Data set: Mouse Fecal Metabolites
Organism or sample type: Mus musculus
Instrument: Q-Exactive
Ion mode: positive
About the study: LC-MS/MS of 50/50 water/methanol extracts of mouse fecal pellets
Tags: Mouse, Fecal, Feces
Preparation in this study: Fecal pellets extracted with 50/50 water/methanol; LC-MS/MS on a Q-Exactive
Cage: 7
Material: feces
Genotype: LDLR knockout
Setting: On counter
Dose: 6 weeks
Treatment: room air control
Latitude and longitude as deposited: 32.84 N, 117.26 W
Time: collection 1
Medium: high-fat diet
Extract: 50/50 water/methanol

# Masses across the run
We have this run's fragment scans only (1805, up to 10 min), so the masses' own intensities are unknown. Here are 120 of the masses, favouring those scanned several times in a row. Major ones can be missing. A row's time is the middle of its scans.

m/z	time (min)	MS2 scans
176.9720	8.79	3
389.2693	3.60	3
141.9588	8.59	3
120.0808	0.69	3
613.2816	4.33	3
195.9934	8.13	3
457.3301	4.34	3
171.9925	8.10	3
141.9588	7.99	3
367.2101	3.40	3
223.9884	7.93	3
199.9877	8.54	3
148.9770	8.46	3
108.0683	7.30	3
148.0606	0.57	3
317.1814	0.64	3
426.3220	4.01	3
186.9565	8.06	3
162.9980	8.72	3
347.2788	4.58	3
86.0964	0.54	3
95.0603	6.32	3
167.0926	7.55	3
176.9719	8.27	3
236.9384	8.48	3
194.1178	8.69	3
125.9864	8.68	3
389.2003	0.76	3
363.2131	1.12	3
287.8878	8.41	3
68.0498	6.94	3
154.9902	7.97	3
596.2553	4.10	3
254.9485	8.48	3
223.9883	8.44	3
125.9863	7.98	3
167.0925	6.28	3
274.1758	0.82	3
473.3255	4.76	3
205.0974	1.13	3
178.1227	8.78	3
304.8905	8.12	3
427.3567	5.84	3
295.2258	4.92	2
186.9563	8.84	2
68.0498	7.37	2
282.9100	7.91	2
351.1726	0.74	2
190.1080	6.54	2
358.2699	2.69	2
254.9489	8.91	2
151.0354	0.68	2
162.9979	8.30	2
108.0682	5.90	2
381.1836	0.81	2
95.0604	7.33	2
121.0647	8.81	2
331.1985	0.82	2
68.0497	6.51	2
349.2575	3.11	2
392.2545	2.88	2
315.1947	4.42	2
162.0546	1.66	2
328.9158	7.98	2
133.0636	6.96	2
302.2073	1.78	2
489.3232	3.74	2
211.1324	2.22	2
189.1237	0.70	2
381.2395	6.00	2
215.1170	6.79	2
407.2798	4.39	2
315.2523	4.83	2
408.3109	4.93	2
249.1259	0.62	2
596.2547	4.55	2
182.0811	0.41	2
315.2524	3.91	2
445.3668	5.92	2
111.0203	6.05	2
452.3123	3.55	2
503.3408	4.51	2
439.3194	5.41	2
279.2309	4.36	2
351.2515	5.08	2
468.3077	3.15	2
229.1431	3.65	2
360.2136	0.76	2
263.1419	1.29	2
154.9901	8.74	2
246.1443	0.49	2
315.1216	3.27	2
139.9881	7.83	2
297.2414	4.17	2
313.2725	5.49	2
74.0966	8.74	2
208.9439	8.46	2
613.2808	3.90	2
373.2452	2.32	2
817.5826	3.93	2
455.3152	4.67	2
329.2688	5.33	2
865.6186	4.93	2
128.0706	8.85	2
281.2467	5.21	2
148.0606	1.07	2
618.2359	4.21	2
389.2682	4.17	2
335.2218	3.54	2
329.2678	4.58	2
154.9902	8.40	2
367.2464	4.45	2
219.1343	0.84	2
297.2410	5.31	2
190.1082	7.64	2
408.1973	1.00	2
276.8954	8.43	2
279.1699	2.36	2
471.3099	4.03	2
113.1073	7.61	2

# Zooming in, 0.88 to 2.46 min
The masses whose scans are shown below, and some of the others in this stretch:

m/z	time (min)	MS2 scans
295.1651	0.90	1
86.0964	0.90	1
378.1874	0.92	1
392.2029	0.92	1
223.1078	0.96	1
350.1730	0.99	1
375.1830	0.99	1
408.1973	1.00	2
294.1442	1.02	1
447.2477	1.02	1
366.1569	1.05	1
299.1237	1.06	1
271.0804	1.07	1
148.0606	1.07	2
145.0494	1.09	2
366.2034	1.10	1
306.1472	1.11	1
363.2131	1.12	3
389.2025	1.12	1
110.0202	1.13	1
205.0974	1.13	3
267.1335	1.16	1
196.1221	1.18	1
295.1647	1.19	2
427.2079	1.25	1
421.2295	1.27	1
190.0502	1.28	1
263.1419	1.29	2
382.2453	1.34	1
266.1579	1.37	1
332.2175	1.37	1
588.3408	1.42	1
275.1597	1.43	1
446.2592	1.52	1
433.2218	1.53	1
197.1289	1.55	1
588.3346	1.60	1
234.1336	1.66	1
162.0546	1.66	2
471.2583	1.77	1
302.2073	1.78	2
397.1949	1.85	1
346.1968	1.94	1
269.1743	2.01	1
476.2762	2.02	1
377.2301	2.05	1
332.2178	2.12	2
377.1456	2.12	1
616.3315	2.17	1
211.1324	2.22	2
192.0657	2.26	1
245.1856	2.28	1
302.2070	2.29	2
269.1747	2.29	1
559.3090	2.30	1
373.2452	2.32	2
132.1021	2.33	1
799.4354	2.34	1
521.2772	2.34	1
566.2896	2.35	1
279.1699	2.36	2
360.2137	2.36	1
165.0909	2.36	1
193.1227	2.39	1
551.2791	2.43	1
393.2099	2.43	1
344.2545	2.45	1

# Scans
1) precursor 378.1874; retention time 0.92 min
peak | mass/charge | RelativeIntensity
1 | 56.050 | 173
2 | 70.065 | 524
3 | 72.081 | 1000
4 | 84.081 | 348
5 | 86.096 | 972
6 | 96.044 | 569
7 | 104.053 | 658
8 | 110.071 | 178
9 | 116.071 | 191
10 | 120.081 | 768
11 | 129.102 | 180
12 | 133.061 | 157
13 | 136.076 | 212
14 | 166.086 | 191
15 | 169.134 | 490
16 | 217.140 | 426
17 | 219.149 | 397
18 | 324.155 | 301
Neutral losses: 3 H2O to 324.155. Fragments with one fitting formula: 120.081 C8H10N+, 116.071 C5H10NO2+, 86.096 C5H12N+, 84.081 C5H10N+, 72.081 C4H10N+, 70.065 C4H8N+, 56.050 C3H6N+. Commonly read as 120.081 (phenylalanine immonium), 86.096 (leucine or isoleucine immonium), 84.081 (lysine or pipecolate immonium), though other structures fit. Tentative formulas, best first: C15H28N3O8+, score 0.13.

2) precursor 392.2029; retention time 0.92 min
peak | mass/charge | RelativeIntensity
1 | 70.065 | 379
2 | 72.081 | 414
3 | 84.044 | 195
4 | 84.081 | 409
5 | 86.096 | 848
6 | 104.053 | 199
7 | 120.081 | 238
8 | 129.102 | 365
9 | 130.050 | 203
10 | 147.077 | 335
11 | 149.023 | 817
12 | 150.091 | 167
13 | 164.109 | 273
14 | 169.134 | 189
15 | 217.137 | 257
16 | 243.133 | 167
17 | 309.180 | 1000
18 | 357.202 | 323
Fragments with one fitting formula: 130.050 C5H8NO3+, 120.081 C8H10N+, 86.096 C5H12N+, 84.081 C5H10N+, 84.044 C4H6NO+, 72.081 C4H10N+, 70.065 C4H8N+. Commonly read as 120.081 (phenylalanine immonium), 86.096 (leucine or isoleucine immonium), 84.081 (lysine or pipecolate immonium), though other structures fit.

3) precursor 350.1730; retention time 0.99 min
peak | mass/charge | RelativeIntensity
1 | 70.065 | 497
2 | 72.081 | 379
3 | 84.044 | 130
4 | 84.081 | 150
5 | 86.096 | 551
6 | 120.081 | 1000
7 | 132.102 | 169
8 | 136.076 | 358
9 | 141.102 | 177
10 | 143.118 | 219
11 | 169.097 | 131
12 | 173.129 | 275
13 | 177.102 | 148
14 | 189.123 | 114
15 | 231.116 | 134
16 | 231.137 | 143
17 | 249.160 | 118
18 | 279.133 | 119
Likely formula C17H23N3O5 ([M+H]+, ion C17H24N3O5+). This scan alone may not settle the call.
Chance of each structure for C17H23N3O5 [M+H]+:
Ala-Tyr-Pro, CC(N)C(=O)NC(Cc1ccc(O)cc1)C(=O)N1CCCC1C(=O)O (8%)
Tyr-Ala-Pro, CC(NC(=O)C(N)Cc1ccc(O)cc1)C(=O)N1CCCC1C(=O)O (6%)
none of these (86%)
Assigned peaks:
279.133 C14H19N2O4+
249.160 C14H21N2O2+
231.137 C15H19O2+
189.123 C8H17N2O3+
177.102 C10H13N2O+
173.129 C8H17N2O2+
169.097 C8H13N2O2+
143.118 C7H15N2O+
141.102 C7H13N2O+
136.076 C8H10NO+
132.102 C6H14NO2+
120.081 C8H10N+
86.096 C5H12N+
84.081 C5H10N+
84.044 C4H6NO+
72.081 C4H10N+
70.065 C4H8N+

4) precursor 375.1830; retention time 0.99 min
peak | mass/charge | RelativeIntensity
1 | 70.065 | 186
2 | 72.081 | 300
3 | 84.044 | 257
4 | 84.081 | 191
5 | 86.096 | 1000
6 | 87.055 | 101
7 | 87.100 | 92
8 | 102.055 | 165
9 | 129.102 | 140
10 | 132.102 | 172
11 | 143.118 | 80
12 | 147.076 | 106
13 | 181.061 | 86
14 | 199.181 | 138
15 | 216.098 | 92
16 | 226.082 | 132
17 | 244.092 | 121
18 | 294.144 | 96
Fragments with one fitting formula: 102.055 C4H8NO2+, 87.055 C3H7N2O+, 86.096 C5H12N+, 84.081 C5H10N+, 84.044 C4H6NO+, 72.081 C4H10N+, 70.065 C4H8N+. Commonly read as 86.096 (leucine or isoleucine immonium), 84.081 (lysine or pipecolate immonium), 84.044 (glutamate or glutamine fragment), though other structures fit.

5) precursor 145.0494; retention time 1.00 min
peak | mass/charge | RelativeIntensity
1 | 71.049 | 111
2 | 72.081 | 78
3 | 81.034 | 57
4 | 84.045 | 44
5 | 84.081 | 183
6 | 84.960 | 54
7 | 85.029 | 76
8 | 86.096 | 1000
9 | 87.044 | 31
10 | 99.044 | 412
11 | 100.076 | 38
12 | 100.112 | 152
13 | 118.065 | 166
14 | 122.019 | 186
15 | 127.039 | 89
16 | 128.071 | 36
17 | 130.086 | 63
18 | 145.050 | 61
Neutral losses: CH2O2 to 99.044, C2H2O3 to 71.049. Fragments with one fitting formula: 85.029 C4H5O2+.

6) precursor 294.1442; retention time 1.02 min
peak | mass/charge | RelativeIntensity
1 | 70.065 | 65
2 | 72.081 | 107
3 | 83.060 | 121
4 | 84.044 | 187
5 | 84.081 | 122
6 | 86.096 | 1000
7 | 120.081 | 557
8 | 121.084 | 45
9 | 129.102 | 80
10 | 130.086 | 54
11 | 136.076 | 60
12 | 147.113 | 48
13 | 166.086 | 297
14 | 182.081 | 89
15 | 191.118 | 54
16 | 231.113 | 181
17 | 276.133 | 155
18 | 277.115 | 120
Tentatively Gln-Phe, NC(=O)CCC(N)C(=O)NC(Cc1ccccc1)C(=O)O or a related isomer (C14H19N3O4, [M+H]+).
Chance of each structure for C14H19N3O4 [M+H]+:
Gln-Phe, NC(=O)CCC(N)C(=O)NC(Cc1ccccc1)C(=O)O (42%)
Phe-Gln, NC(=O)CCC(NC(=O)C(N)Cc1ccccc1)C(=O)O (3%)
none of these (55%)
Assigned peaks:
276.133 C14H18N3O3+
231.113 C13H15N2O2+
191.118 C11H15N2O+
182.081 C9H12NO3+
166.086 C9H12NO2+
147.113 C6H15N2O2+
136.076 C8H10NO+
130.086 C6H12NO2+
129.102 C6H13N2O+
120.081 C8H10N+
86.096 C5H12N+
84.081 C5H10N+
84.044 C4H6NO+
83.060 C4H7N2+
72.081 C4H10N+
70.065 C4H8N+

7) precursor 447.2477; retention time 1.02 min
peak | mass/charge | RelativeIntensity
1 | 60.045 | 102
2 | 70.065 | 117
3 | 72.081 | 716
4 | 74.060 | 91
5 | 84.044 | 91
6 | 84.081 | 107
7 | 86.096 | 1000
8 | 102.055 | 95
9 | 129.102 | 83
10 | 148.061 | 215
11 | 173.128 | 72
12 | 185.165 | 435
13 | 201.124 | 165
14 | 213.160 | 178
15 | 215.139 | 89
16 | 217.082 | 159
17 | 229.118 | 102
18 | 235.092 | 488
Best ion formula, uncertain: C19H35N4O8+. This scan alone may not settle the call.
Assigned peaks:
235.092 C8H15N2O6+
229.118 C10H17N2O4+
217.082 C8H13N2O5+
215.139 C10H19N2O3+
213.160 C11H21N2O2+
201.124 C9H17N2O3+
185.165 C10H21N2O+
173.128 C8H17N2O2+
148.061 C5H10NO4+
129.102 C6H13N2O+
102.055 C4H8NO2+
86.096 C5H12N+
84.081 C5H10N+
84.044 C4H6NO+
74.060 C3H8NO+
72.081 C4H10N+
70.065 C4H8N+
60.045 C2H6NO+

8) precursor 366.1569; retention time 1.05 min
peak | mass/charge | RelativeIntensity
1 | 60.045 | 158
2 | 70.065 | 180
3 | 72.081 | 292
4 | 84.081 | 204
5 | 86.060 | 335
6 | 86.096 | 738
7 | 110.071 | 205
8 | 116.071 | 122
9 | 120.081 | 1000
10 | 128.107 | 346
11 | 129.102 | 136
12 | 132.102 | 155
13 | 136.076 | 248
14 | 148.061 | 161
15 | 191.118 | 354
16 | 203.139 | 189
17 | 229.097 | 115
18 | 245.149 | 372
Formula only (level 4): C16H20FN5O4, [M+H]+.
Assigned peaks:
132.102 C6H14NO2+
129.102 C6H13N2O+
128.107 C7H14NO+
116.071 C5H10NO2+
86.096 C5H12N+
86.060 C4H8NO+
84.081 C5H10N+
72.081 C4H10N+
70.065 C4H8N+
60.045 C2H6NO+

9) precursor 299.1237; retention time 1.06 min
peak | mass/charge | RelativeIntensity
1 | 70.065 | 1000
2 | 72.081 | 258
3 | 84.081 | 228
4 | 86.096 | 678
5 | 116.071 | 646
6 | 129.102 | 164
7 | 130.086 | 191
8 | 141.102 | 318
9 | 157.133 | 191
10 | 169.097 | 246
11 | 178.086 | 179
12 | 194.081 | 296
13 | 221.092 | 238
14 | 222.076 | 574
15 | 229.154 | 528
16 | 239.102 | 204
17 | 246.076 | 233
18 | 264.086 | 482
Best ion formula, uncertain: C13H19N2O6+.
Chance of each structure for C13H15NO6 [M+NH4]+:
O=C(O)CCc1cc(O)c2n(c1=O)C(C(=O)O)CCC2 (16%)
none of these (84%)
Assigned peaks:
264.086 C13H14NO5+
246.076 C13H12NO4+
239.102 C11H15N2O4+
222.076 C11H12NO4+
221.092 C11H13N2O3+
194.081 C10H12NO3+
178.086 C10H12NO2+
169.097 C8H13N2O2+
141.102 C7H13N2O+
130.086 C6H12NO2+
129.102 C6H13N2O+
116.071 C5H10NO2+
86.096 C5H12N+
84.081 C5H10N+
72.081 C4H10N+
70.065 C4H8N+

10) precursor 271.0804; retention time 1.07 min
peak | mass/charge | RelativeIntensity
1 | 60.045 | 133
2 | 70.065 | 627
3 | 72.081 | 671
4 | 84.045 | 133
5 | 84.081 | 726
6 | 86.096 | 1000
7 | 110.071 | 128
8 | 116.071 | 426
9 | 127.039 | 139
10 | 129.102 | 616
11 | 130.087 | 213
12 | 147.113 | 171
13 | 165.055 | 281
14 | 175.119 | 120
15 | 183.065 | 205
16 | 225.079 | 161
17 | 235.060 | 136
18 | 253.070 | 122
Neutral losses: H2O to 253.070, 2 H2O to 235.060. Fragments with one fitting formula: 116.071 C5H10NO2+, 84.081 C5H10N+, 84.045 C4H6NO+, 70.065 C4H8N+, 60.045 C2H6NO+. Commonly read as 84.081 (lysine or pipecolate immonium), 70.065 (proline immonium), though other structures fit. Tentative formulas, best first: C6H16N4O6P+, score 0.19.

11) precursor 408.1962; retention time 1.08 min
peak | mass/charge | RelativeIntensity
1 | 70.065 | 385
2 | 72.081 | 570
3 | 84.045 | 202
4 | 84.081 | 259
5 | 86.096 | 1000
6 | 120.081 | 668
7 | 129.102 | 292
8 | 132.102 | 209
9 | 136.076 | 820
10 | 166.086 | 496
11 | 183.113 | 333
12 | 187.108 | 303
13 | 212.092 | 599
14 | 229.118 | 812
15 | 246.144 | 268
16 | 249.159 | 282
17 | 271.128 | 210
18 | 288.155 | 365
Best ion formula, uncertain: C16H30N3O9+.
Assigned peaks:
288.155 C12H22N3O5+
271.128 C12H19N2O5+
249.159 C14H21N2O2+
246.144 C10H20N3O4+
229.118 C10H17N2O4+
212.092 C10H14NO4+
187.108 C8H15N2O3+
183.113 C9H15N2O2+
166.086 C9H12NO2+
136.076 C8H10NO+
132.102 C6H14NO2+
129.102 C6H13N2O+
120.081 C8H10N+
86.096 C5H12N+
84.081 C5H10N+
84.045 C4H6NO+
72.081 C4H10N+
70.065 C4H8N+

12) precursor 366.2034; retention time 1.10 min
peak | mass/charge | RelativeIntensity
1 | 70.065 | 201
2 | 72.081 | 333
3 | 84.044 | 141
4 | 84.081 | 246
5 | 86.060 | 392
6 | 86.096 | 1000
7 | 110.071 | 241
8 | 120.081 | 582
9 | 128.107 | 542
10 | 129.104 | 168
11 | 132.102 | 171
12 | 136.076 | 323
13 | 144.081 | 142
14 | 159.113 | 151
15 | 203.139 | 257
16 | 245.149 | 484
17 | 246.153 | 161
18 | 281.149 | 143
Best ion formula, uncertain: C18H28N3O5+.
Assigned peaks:
281.149 C14H21N2O4+
245.149 C11H21N2O4+
203.139 C9H19N2O3+
159.113 C7H15N2O2+
144.081 C10H10N+
136.076 C8H10NO+
132.102 C6H14NO2+
129.104 C6H13N2O+
128.107 C7H14NO+
120.081 C8H10N+
110.071 C5H8N3+
86.096 C5H12N+
86.060 C4H8NO+
84.081 C5H10N+
84.044 C4H6NO+
72.081 C4H10N+
70.065 C4H8N+

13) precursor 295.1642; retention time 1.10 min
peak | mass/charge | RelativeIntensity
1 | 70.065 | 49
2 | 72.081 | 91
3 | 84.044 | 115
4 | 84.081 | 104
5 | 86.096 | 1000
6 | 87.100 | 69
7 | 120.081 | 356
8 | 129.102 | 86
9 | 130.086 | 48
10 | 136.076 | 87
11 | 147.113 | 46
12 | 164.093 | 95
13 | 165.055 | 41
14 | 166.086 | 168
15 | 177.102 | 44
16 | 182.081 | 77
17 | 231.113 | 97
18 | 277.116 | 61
Likely formula C15H22N2O4 ([M+H]+, ion C15H23N2O4+).
Chance of each structure for C15H22N2O4 [M+H]+:
Ile-Tyr, CCC(C)C(N)C(=O)NC(Cc1ccc(O)cc1)C(=O)O (27%)
H-Leu-Tyr-OH, CC(C)CC(N)C(=O)NC(Cc1ccc(O)cc1)C(=O)O (11%)
none of these (62%)
Assigned peaks:
231.113 C13H15N2O2+
182.081 C9H12NO3+
177.102 C10H13N2O+
166.086 C9H12NO2+
165.055 C9H9O3+
164.093 C6H14NO4+
147.113 C6H15N2O2+
136.076 C8H10NO+
130.086 C6H12NO2+
129.102 C6H13N2O+
120.081 C8H10N+
86.096 C5H12N+
84.081 C5H10N+
84.044 C4H6NO+
72.081 C4H10N+
70.065 C4H8N+

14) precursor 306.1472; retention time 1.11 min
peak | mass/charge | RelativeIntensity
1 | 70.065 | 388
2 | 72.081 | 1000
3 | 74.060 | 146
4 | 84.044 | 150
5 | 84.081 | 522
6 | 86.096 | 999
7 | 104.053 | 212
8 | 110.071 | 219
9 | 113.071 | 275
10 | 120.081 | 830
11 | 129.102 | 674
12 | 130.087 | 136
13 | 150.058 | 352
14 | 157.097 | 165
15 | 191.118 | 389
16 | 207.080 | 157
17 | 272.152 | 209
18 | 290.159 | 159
Likely formula C12H23N3O4S ([M+H]+, ion C12H24N3O4S+). Likely class: Carboxylic acids and derivatives. This scan alone may not settle the call.
Chance of each structure for C12H23N3O4S [M+H]+:
Gly-Met-Val, CSCCC(NC(=O)CN)C(=O)NC(C(=O)O)C(C)C (45%)
none of these (55%)
Assigned peaks:
207.080 C7H15N2O3S+
191.118 C11H15N2O+
157.097 C7H13N2O2+
150.058 C5H12NO2S+
130.087 C6H12NO2+
129.102 C6H13N2O+
120.081 C8H10N+
113.071 C5H9N2O+
110.071 C5H8N3+
104.053 C4H10NS+
86.096 C5H12N+
84.081 C5H10N+
84.044 C4H6NO+
74.060 C3H8NO+
72.081 C4H10N+
70.065 C4H8N+

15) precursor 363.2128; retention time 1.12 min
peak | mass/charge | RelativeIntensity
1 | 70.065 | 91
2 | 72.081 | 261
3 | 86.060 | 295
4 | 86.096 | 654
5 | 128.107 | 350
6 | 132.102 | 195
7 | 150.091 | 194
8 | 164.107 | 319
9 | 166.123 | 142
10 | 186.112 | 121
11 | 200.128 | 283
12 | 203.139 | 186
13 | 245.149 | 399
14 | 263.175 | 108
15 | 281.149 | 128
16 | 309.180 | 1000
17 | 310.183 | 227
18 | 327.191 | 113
Likely formula C16H30N2O7 ([M+H]+, ion C16H31N2O7+).
Assigned peaks:
327.191 C16H27N2O5+
309.180 C16H25N2O4+
281.149 C14H21N2O4+
263.175 C15H23N2O2+
245.149 C11H21N2O4+
203.139 C9H19N2O3+
200.128 C10H18NO3+
186.112 C9H16NO3+
166.123 C10H16NO+
164.107 C10H14NO+
150.091 C9H12NO+
132.102 C6H14NO2+
128.107 C7H14NO+
86.096 C5H12N+
86.060 C4H8NO+
72.081 C4H10N+
70.065 C4H8N+

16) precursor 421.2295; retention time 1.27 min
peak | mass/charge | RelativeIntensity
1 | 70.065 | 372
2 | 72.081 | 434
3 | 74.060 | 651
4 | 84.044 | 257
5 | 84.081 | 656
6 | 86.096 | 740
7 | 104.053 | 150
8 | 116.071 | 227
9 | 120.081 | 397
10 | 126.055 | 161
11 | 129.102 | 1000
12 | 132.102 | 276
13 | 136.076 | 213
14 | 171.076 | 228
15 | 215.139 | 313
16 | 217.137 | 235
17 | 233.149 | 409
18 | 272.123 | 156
Likely formula C17H32N4O8 ([M+H]+, ion C17H33N4O8+).
Assigned peaks:
272.123 C11H18N3O5+
233.149 C10H21N2O4+
215.139 C10H19N2O3+
171.076 C7H11N2O3+
136.076 C8H10NO+
132.102 C6H14NO2+
129.102 C6H13N2O+
126.055 C6H8NO2+
120.081 C8H10N+
116.071 C5H10NO2+
86.096 C5H12N+
84.081 C5H10N+
84.044 C4H6NO+
74.060 C3H8NO+
72.081 C4H10N+
70.065 C4H8N+

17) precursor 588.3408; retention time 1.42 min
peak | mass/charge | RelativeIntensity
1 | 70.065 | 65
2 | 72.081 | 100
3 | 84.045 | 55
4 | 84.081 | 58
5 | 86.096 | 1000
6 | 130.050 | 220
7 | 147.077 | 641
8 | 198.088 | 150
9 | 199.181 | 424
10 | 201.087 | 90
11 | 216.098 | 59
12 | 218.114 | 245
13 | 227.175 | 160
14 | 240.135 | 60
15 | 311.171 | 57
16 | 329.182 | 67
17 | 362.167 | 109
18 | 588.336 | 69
Likely formula C25H45N7O9 ([M+H]+, ion C25H46N7O9+).
Assigned peaks:
588.336 C25H46N7O9+ precursor
362.167 C13H24N5O7+
240.135 C11H18N3O3+
227.175 C12H23N2O2+
199.181 C11H23N2O+
198.088 C8H12N3O3+
147.077 C5H11N2O3+
130.050 C5H8NO3+
86.096 C5H12N+
84.081 C5H10N+
84.045 C4H6NO+
72.081 C4H10N+
70.065 C4H8N+

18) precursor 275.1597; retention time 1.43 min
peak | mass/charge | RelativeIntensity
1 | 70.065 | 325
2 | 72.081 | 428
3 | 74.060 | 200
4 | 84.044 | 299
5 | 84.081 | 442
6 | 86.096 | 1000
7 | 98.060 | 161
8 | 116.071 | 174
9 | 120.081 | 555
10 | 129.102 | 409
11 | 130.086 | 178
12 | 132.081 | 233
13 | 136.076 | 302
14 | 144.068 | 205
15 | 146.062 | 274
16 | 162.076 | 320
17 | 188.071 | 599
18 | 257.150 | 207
Likely formula C12H22N2O5 ([M+H]+, ion C12H23N2O5+).
Assigned peaks:
257.150 C12H21N2O4+
162.076 C6H12NO4+
136.076 C8H10NO+
132.081 C9H10N+
130.086 C6H12NO2+
129.102 C6H13N2O+
120.081 C8H10N+
116.071 C5H10NO2+
98.060 C5H8NO+
86.096 C5H12N+
84.081 C5H10N+
84.044 C4H6NO+
74.060 C3H8NO+
72.081 C4H10N+
70.065 C4H8N+

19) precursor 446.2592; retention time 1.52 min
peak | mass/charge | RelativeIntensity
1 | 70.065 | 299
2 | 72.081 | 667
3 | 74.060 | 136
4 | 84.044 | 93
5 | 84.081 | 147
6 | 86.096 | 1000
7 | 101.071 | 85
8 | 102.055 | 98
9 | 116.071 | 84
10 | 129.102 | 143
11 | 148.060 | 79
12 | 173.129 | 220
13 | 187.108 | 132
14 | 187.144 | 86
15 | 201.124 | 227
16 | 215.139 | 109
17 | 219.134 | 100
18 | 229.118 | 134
Fragments with one fitting formula: 116.071 C5H10NO2+, 102.055 C4H8NO2+, 101.071 C4H9N2O+, 86.096 C5H12N+, 84.081 C5H10N+, 84.044 C4H6NO+, 74.060 C3H8NO+, 72.081 C4H10N+, 70.065 C4H8N+. Commonly read as 86.096 (leucine or isoleucine immonium), 70.065 (proline immonium), though other structures fit.

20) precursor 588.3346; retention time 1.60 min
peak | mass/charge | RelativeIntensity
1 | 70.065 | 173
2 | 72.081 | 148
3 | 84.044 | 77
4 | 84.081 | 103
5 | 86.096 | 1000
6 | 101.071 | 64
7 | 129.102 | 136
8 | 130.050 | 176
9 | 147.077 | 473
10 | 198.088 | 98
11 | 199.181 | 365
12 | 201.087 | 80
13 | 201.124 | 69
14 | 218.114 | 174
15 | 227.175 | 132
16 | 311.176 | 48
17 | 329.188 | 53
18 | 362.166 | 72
Likely formula C25H45N7O9 ([M+H]+, ion C25H46N7O9+). Likely class: Polypeptides.
Assigned peaks:
311.176 C19H23N2O2+
227.175 C12H23N2O2+
201.124 C9H17N2O3+
199.181 C11H23N2O+
198.088 C8H12N3O3+
147.077 C5H11N2O3+
130.050 C5H8NO3+
129.102 C6H13N2O+
101.071 C4H9N2O+
86.096 C5H12N+
84.081 C5H10N+
84.044 C4H6NO+
72.081 C4H10N+
70.065 C4H8N+

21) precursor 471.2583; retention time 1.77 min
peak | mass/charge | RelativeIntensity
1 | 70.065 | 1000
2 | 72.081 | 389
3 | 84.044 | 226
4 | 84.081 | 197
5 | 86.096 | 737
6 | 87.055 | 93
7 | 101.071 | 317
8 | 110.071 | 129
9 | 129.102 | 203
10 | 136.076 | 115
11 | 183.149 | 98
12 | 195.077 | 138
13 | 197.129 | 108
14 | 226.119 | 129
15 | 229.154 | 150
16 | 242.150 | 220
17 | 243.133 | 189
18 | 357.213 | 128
Likely formula C20H34N6O7 ([M+H]+, ion C20H35N6O7+).
Chance of each structure for C20H34N6O7 [M+H]+:
CC(C)CC(NC(=O)C(CCC(N)=O)NC(=O)C1CCCN1C(=O)C(N)CC(N)=O)C(=O)O (in silico) (9%)
CCC(C)C(NC(=O)C(CCC(N)=O)NC(=O)C1CCCN1C(=O)C(N)CC(N)=O)C(=O)O (in silico) (4%)
none of these (87%)
Assigned peaks:
357.213 C16H29N4O5+
242.150 C11H20N3O3+
229.154 C11H21N2O3+
226.119 C10H16N3O3+
197.129 C10H17N2O2+
195.077 C9H11N2O3+
183.149 C10H19N2O+
136.076 C8H10NO+
129.102 C6H13N2O+
110.071 C5H8N3+
101.071 C4H9N2O+
87.055 C3H7N2O+
86.096 C5H12N+
84.081 C5H10N+
84.044 C4H6NO+
72.081 C4H10N+
70.065 C4H8N+

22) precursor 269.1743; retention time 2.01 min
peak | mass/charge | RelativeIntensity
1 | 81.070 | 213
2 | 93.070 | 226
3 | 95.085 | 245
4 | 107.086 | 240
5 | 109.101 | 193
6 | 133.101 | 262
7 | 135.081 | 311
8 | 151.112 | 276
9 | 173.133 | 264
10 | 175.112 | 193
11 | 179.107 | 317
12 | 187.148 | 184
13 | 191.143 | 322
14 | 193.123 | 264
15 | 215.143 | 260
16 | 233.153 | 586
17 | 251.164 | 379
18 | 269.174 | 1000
Likely formula C15H24O4 ([M+H]+, ion C15H25O4+).
Chance of each structure for C15H24O4 [M+H]+:
Deoxydihydro-artemisinin, CC1CCC2C(C)C(O)OC3OC4(C)CCC1C32O4 (10%)
CC1CCC2C(C)COC3OC4(C)CCC1C32OO4 (3%)
none of these (87%)
Assigned peaks:
269.174 C15H25O4+ precursor
251.164 C15H23O3+
233.153 C15H21O2+
215.143 C15H19O+
193.123 C12H17O2+
191.143 C13H19O+
187.148 C14H19+
179.107 C11H15O2+
175.112 C12H15O+
173.133 C13H17+
151.112 C10H15O+
135.081 C9H11O+
133.101 C10H13+
109.101 C8H13+
107.086 C8H11+
95.085 C7H11+
93.070 C7H9+
81.070 C6H9+

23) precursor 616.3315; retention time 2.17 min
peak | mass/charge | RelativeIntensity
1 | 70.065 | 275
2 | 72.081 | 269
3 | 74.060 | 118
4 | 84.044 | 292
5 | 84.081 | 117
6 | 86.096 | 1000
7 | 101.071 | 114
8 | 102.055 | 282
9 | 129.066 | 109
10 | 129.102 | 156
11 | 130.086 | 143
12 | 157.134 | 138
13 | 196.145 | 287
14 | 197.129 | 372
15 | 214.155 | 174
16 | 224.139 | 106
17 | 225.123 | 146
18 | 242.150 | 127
Likely formula C26H45N7O10 ([M+H]+, ion C26H46N7O10+).
Assigned peaks:
242.150 C11H20N3O3+
225.123 C11H17N2O3+
224.139 C11H18N3O2+
214.155 C10H20N3O2+
197.129 C10H17N2O2+
196.145 C10H18N3O+
157.134 C8H17N2O+
130.086 C6H12NO2+
129.102 C6H13N2O+
129.066 C5H9N2O2+
102.055 C4H8NO2+
101.071 C4H9N2O+
86.096 C5H12N+
84.081 C5H10N+
84.044 C4H6NO+
74.060 C3H8NO+
72.081 C4H10N+
70.065 C4H8N+

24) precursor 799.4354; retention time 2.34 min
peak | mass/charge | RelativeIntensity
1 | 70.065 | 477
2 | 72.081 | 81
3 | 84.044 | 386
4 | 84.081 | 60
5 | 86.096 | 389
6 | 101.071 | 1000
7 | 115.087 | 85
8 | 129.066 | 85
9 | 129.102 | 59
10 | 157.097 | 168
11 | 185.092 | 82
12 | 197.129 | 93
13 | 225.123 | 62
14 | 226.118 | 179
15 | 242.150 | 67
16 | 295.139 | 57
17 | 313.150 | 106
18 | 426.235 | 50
Likely formula C34H58N10O12 ([M+H]+, ion C34H59N10O12+).
Assigned peaks:
242.150 C11H20N3O3+
226.118 C10H16N3O3+
225.123 C11H17N2O3+
197.129 C10H17N2O2+
185.092 C8H13N2O3+
157.097 C7H13N2O2+
129.102 C6H13N2O+
129.066 C5H9N2O2+
115.087 C5H11N2O+
101.071 C4H9N2O+
86.096 C5H12N+
84.081 C5H10N+
84.044 C4H6NO+
72.081 C4H10N+
70.065 C4H8N+

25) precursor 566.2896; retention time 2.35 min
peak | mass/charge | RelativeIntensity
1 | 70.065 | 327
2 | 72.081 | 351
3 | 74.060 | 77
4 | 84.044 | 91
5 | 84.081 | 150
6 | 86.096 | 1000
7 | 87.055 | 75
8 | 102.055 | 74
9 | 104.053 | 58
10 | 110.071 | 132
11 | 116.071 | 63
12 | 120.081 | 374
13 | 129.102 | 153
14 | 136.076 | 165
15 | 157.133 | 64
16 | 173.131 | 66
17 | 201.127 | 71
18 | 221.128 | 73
Fragments with one fitting formula: 120.081 C8H10N+, 116.071 C5H10NO2+, 102.055 C4H8NO2+, 87.055 C3H7N2O+, 86.096 C5H12N+, 84.081 C5H10N+, 84.044 C4H6NO+, 74.060 C3H8NO+, 72.081 C4H10N+, 70.065 C4H8N+. Commonly read as 120.081 (phenylalanine immonium), 86.096 (leucine or isoleucine immonium), 70.065 (proline immonium), though other structures fit.

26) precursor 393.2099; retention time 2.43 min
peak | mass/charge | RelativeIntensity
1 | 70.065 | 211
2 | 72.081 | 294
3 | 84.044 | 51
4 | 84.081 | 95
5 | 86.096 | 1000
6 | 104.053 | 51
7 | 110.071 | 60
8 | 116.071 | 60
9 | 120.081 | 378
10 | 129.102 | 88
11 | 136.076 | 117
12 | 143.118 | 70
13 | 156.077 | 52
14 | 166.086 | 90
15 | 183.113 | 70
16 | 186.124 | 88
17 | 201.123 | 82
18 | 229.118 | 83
Likely formula C19H28N4O5 ([M+H]+, ion C19H29N4O5+). This scan alone may not settle the call.
Assigned peaks:
229.118 C10H17N2O4+
201.123 C9H17N2O3+
186.124 C8H16N3O2+
183.113 C9H15N2O2+
166.086 C9H12NO2+
156.077 C6H10N3O2+
143.118 C7H15N2O+
136.076 C8H10NO+
129.102 C6H13N2O+
120.081 C8H10N+
116.071 C5H10NO2+
110.071 C5H8N3+
86.096 C5H12N+
84.081 C5H10N+
84.044 C4H6NO+
72.081 C4H10N+
70.065 C4H8N+

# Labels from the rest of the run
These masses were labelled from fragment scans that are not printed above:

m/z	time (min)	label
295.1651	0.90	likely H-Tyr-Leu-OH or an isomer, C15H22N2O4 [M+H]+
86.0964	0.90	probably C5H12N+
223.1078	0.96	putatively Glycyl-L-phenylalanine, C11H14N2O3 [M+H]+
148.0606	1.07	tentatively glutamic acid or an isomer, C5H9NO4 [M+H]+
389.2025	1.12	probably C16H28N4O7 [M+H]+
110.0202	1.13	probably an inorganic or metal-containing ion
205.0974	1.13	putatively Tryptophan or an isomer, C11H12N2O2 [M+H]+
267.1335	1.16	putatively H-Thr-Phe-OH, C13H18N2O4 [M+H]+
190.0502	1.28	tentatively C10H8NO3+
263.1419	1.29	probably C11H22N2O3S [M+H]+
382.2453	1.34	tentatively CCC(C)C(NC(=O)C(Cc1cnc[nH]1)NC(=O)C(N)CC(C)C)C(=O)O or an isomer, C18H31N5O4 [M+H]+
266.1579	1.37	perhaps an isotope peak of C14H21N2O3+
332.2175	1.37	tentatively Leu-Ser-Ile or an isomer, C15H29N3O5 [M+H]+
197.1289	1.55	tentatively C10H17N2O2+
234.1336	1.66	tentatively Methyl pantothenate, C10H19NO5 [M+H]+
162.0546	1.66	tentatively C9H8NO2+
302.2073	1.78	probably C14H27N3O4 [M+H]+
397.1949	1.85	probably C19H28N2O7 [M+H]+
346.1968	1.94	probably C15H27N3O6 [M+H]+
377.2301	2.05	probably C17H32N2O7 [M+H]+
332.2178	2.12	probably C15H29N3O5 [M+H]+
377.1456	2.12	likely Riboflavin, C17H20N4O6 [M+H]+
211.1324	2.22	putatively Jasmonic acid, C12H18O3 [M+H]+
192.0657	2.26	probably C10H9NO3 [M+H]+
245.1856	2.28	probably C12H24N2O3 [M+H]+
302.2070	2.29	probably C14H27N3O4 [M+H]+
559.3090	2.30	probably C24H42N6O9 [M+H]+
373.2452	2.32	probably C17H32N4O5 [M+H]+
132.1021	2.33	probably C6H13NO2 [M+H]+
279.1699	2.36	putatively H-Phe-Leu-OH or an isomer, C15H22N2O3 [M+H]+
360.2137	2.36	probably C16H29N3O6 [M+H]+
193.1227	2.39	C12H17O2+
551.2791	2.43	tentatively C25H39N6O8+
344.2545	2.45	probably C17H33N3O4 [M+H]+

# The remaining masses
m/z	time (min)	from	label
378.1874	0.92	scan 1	no label
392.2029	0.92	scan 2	no label
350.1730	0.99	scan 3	probably C17H23N3O5 [M+H]+
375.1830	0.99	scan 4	no label
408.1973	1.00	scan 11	tentatively C16H30N3O9+
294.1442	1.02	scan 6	tentatively Gln-Phe or an isomer, C14H19N3O4 [M+H]+
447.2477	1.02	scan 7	tentatively C19H35N4O8+
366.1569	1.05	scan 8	probably C16H20FN5O4 [M+H]+
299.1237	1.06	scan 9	tentatively C13H19N2O6+
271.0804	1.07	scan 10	no label
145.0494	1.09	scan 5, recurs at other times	no label (perhaps background, or a peak's tail)
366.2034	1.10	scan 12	tentatively C18H28N3O5+
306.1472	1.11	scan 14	probably C12H23N3O4S [M+H]+
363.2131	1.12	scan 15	probably C16H30N2O7 [M+H]+
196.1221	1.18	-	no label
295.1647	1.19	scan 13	probably C15H22N2O4 [M+H]+
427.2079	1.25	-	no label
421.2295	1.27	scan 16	probably C17H32N4O8 [M+H]+
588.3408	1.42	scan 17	probably C25H45N7O9 [M+H]+
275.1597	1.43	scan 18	probably C12H22N2O5 [M+H]+
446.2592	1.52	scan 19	no label
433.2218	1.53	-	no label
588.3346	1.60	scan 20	probably C25H45N7O9 [M+H]+
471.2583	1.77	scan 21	probably C20H34N6O7 [M+H]+
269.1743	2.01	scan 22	probably C15H24O4 [M+H]+
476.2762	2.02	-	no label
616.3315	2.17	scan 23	probably C26H45N7O10 [M+H]+
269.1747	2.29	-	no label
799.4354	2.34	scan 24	probably C34H58N10O12 [M+H]+
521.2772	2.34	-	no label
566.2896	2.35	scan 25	no label
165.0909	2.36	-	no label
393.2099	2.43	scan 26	probably C19H28N4O5 [M+H]+